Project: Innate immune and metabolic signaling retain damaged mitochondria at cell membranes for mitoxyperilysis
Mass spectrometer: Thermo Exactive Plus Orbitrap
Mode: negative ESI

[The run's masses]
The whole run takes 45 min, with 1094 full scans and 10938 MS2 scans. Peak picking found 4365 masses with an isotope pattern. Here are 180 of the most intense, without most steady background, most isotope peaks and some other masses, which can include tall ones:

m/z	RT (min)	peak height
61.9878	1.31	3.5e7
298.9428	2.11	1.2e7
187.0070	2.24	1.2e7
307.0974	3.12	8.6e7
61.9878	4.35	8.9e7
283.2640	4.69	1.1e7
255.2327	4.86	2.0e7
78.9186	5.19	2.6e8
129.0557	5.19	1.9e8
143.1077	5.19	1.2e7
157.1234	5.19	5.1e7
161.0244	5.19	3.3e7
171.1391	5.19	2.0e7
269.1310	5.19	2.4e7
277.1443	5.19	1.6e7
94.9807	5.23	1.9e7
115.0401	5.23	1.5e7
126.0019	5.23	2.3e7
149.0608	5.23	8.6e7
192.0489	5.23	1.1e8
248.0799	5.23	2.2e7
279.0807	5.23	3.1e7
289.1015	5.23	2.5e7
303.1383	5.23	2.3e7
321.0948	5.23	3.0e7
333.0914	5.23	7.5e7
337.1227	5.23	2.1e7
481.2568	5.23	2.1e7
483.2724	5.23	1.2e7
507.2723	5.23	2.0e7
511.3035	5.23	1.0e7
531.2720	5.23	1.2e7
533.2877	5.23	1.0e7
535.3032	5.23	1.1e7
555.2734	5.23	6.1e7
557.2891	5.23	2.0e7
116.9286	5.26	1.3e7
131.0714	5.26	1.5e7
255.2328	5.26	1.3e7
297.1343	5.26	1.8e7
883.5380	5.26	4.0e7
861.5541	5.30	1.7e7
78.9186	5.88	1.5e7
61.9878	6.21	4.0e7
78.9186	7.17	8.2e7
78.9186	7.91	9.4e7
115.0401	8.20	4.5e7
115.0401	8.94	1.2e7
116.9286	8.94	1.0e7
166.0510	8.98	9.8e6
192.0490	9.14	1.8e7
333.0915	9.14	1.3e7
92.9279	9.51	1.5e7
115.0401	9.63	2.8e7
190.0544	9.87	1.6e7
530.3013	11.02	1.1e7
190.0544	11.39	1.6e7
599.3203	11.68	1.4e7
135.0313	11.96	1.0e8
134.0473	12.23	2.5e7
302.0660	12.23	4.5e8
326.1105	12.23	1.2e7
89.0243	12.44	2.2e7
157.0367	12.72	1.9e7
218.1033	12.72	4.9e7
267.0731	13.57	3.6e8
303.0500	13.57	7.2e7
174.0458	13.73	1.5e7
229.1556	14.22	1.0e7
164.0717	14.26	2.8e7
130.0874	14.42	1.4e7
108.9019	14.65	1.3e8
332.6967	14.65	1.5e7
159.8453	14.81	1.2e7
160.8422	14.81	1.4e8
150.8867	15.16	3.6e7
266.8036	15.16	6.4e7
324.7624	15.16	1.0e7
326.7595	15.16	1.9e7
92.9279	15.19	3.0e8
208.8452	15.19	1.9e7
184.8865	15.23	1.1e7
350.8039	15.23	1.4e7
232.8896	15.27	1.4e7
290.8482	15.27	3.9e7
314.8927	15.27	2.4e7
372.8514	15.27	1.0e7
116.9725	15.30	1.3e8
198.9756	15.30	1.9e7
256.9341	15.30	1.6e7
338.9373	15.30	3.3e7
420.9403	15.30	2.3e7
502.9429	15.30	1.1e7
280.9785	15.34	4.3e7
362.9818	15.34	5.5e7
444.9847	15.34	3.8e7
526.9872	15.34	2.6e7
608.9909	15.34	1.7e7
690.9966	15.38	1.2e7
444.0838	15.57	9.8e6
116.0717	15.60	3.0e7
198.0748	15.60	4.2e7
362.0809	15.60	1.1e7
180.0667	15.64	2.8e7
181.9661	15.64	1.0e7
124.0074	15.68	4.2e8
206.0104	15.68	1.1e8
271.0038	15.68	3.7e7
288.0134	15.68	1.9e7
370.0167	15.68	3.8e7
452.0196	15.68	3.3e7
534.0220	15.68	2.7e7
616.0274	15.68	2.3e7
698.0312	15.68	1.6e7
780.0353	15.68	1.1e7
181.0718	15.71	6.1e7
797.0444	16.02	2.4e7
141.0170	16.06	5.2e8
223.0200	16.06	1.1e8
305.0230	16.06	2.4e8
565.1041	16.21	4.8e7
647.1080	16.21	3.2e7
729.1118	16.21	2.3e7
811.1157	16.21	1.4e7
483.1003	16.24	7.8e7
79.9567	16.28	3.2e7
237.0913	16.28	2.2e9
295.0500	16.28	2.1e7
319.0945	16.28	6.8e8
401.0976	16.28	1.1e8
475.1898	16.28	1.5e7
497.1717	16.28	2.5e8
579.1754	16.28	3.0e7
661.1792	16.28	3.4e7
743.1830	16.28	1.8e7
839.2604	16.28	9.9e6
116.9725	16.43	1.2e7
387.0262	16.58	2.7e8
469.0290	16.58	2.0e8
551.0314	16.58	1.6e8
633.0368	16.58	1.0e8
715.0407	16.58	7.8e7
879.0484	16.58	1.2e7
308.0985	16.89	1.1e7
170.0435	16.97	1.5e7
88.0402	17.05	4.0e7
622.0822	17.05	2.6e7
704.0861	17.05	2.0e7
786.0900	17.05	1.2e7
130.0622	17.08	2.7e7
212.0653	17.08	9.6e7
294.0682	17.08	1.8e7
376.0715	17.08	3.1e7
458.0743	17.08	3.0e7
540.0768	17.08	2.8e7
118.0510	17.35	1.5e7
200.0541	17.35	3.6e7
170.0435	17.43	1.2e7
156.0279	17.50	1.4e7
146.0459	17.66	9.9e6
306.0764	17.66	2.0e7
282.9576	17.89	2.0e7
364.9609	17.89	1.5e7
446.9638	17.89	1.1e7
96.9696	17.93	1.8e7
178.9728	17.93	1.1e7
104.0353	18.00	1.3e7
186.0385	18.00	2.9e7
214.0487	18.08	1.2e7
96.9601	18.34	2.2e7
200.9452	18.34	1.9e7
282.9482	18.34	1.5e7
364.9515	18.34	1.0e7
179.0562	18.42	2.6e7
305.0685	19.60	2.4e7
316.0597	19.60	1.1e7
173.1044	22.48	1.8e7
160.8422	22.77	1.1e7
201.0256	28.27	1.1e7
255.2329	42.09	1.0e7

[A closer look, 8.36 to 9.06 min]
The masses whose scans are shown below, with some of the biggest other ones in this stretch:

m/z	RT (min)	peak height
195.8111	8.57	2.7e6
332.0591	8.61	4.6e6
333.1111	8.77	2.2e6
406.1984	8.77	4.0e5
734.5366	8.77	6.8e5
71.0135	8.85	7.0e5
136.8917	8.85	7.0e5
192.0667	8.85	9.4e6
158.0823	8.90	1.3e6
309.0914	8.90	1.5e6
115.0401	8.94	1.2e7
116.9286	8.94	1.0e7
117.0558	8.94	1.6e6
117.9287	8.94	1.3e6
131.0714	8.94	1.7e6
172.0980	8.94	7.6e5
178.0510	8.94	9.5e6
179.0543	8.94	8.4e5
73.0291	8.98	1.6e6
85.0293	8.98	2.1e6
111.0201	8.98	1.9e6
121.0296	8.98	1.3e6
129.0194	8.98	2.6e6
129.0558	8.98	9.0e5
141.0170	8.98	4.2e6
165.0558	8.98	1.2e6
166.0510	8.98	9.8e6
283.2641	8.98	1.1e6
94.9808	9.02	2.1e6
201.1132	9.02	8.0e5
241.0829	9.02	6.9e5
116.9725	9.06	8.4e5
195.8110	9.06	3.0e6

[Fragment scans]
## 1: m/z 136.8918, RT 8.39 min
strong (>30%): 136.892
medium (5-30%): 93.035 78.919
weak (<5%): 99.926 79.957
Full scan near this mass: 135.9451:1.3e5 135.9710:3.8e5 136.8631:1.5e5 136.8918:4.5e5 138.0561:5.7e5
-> Reads as inorganic or metal-containing ion. This scan alone may not settle the call. Confidence 0.78.

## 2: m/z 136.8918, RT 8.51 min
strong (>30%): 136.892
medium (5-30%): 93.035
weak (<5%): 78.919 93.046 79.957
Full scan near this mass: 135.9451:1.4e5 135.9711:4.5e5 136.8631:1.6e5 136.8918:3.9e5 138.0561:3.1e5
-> Reads as inorganic or metal-containing ion. This scan alone may not settle the call. Confidence 0.78.

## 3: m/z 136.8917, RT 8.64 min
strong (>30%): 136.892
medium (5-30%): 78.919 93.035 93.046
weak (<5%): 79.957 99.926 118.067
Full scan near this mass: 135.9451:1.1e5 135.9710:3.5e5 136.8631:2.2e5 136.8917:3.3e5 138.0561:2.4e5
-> Reads as inorganic or metal-containing ion. This scan alone may not settle the call. Confidence 0.78. The spectrum may be mixed.

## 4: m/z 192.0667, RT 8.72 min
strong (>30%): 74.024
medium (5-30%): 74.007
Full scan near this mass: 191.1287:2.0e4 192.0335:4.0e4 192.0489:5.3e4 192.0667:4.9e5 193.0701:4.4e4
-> Likely Phenylacetylglycine, O=C(O)CNC(=O)Cc1ccccc1 (C10H11NO3, [M-H]-). Confidence 0.77.
Peak formulas, by exact mass: 74.024 C2H4NO2- glycinate
Structure candidates for C10H11NO3 [M-H]-, most likely first: Phenylacetylglycine, O=C(O)CNC(=O)Cc1ccccc1 (0.77); none of these (0.23)

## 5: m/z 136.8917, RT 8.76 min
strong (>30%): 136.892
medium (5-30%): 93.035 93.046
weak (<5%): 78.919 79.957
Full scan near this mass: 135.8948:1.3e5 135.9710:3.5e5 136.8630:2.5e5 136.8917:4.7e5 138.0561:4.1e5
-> Reads as inorganic or metal-containing ion. This scan alone may not settle the call. Confidence 0.78.

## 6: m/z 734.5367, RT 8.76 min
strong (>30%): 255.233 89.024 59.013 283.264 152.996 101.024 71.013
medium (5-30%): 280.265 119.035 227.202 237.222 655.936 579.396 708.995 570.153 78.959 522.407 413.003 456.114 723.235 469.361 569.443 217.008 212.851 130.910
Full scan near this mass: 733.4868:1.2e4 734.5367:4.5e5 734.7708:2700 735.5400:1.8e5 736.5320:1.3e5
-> By mass alone: 101.024 C4H5O3-, 89.024 C3H5O3-, 71.013 C3H3O2-. Often a marker: 89.024 (lactate); isomers are possible.

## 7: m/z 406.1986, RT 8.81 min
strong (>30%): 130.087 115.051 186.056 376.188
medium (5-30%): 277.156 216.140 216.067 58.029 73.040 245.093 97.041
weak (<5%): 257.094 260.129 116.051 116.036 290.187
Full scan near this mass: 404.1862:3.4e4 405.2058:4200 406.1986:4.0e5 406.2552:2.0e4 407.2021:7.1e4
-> C20H28N3O6-; most likely C20H29N3O6 as [M-H]-. No structure assigned. Confidence 1.00. Class: Polypeptides.
Peak formulas, by exact mass: 376.188 C19H26N3O5-; 277.156 C15H21N2O3-; 257.094 C14H13N2O3-; 245.093 C13H13N2O3-; 216.140 C14H18NO-; 216.067 C12H10NO3-; 186.056 C11H8NO2-; 130.087 C6H12NO2-; 115.051 C4H7N2O2-; 97.041 C4H5N2O-; 73.040 C2H5N2O-; 58.029 C2H4NO-
Structure candidates for C20H29N3O6 [M-H]-, most likely first: CC(=O)NC(CO)C(=O)NC(Cc1ccccc1)C(=O)NC(CC(C)C)C(=O)O (in silico) (0.18); none of these (0.82)

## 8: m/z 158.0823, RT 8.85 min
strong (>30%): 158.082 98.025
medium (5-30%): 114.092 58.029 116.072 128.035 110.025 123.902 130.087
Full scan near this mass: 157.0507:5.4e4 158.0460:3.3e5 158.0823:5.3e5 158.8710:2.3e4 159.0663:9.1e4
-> C7H12NO3-; most likely C7H13NO3 as [M-H]-. No structure assigned. Confidence 0.97.
Peak formulas, by exact mass: 158.082 precursor; 130.087 C6H12NO2-; 128.035 C5H6NO3-; 116.072 C5H10NO2-; 114.092 C6H12NO-; 110.025 C5H4NO2-; 98.025 C4H4NO2-; 58.029 C2H4NO-

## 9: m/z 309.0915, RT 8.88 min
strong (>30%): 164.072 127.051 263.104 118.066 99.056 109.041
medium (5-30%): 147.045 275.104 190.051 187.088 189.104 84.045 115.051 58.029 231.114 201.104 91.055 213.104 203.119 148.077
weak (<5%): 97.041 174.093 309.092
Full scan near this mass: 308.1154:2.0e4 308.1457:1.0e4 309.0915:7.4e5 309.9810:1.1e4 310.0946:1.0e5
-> C14H17N2O4S-; most likely C14H18N2O4S as [M-H]-. No structure assigned. Confidence 0.99. Class: Carboxylic acids and derivatives.
Peak formulas, by exact mass: 309.092 precursor; 275.104 C14H15N2O4-; 263.104 C13H15N2O4-; 231.114 C13H15N2O2-; 213.104 C13H13N2O-; 203.119 C12H15N2O-; 201.104 C12H13N2O-; 190.051 C10H8NO3-; 189.104 C11H13N2O-; 187.088 C11H11N2O-; 174.093 C11H12NO-; 164.072 C9H10NO2-; 148.077 C9H10NO-; 147.045 C9H7O2-; 127.051 C5H7N2O2-; 118.066 C8H8N-; 115.051 C4H7N2O2-; 109.041 C5H5N2O-; 99.056 C4H7N2O-; 97.041 C4H5N2O-; 91.055 C7H7-; 84.045 C4H6NO-; 58.029 C2H4NO-
Structure candidates for C14H18N2O4S [M-H]-, most likely first: CC(=O)NC(CS)C(=O)NC(Cc1ccccc1)C(=O)O (in silico) (0.15); none of these (0.85)

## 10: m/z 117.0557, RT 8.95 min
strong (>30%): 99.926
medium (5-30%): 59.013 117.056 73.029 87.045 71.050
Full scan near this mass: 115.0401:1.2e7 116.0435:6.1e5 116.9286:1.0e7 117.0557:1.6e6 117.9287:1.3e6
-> By mass alone: 87.045 C4H7O2-, 73.029 C3H5O2-, 59.013 C2H3O2-. The spectrum may be mixed.

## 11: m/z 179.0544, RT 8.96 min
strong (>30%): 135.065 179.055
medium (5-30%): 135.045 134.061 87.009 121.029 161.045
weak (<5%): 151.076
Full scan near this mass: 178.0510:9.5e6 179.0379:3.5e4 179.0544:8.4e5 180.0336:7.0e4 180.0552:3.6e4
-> Composition C9H8NO3-; not identified further. The selected precursor is its M+1 isotope peak.

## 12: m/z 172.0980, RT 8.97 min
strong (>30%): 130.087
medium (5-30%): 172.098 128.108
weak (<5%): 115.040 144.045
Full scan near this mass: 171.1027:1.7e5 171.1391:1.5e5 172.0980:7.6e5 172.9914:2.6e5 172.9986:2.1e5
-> [M-H]- of C8H15NO3; a weak lead is N-acetyl-l-leucine, CC(=O)NC(CC(C)C)C(=O)O or something close to it. Confidence 0.52. Class: Carboxylic acids and derivatives.
Peak formulas, by exact mass: 172.098 precursor; 130.087 C6H12NO2-; 128.108 C7H14NO-; 115.040 C5H7O3-

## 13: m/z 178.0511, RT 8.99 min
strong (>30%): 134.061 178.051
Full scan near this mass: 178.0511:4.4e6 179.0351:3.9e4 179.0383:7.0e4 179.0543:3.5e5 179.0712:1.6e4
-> [M-H]- of C9H9NO3; a weak lead is Hippuric acid, O=C(O)CNC(=O)c1ccccc1 or something close to it. Confidence 0.69.
Peak formulas, by exact mass: 178.051 precursor; 134.061 C8H8NO-
Structure candidates for C9H9NO3 [M-H]-, most likely first: Hippuric acid, O=C(O)CNC(=O)c1ccccc1 (0.34); none of these (0.66)

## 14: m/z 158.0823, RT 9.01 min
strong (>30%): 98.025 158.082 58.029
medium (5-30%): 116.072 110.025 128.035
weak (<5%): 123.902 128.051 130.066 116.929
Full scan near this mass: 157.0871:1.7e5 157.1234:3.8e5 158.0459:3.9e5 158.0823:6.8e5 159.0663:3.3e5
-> C7H12NO3-; most likely C7H13NO3 as [M-H]-. No structure assigned. Confidence 0.97.
Peak formulas, by exact mass: 158.082 precursor; 128.035 C5H6NO3-; 116.072 C5H10NO2-; 110.025 C5H4NO2-; 98.025 C4H4NO2-; 58.029 C2H4NO-

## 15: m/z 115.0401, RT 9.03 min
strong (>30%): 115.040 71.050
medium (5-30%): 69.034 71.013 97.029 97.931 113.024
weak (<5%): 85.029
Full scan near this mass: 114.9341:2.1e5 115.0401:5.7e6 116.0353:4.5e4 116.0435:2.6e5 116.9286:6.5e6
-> Composition C5H7O3-; not identified further. Confidence 1.00.
Peak formulas, by exact mass: 115.040 precursor; 97.029 C5H5O2-; 85.029 C4H5O2-; 71.050 C4H7O-; 71.013 C3H3O2-; 69.034 C4H5O-

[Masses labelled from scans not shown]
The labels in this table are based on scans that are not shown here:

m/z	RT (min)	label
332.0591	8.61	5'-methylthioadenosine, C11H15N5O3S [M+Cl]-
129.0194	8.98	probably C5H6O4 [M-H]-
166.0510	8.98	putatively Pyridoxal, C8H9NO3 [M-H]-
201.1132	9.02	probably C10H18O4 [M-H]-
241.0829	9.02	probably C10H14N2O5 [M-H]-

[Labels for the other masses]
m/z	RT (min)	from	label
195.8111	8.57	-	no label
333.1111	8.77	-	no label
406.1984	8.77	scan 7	probably C20H29N3O6 [M-H]-
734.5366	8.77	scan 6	no label
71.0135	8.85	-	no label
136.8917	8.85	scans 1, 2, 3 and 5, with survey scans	probably an isotope peak of 134.8948
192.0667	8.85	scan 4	likely Phenylacetylglycine, C10H11NO3 [M-H]-
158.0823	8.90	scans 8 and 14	probably C7H13NO3 [M-H]-
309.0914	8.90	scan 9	probably C14H18N2O4S [M-H]-
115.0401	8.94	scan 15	C5H7O3-
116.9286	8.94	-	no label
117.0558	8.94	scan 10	no label
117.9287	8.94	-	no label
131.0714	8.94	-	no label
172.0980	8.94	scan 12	tentatively N-acetyl-l-leucine or an isomer, C8H15NO3 [M-H]-
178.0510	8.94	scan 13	tentatively Hippuric acid or an isomer, C9H9NO3 [M-H]-
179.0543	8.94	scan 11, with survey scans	probably an isotope peak of 178.0510
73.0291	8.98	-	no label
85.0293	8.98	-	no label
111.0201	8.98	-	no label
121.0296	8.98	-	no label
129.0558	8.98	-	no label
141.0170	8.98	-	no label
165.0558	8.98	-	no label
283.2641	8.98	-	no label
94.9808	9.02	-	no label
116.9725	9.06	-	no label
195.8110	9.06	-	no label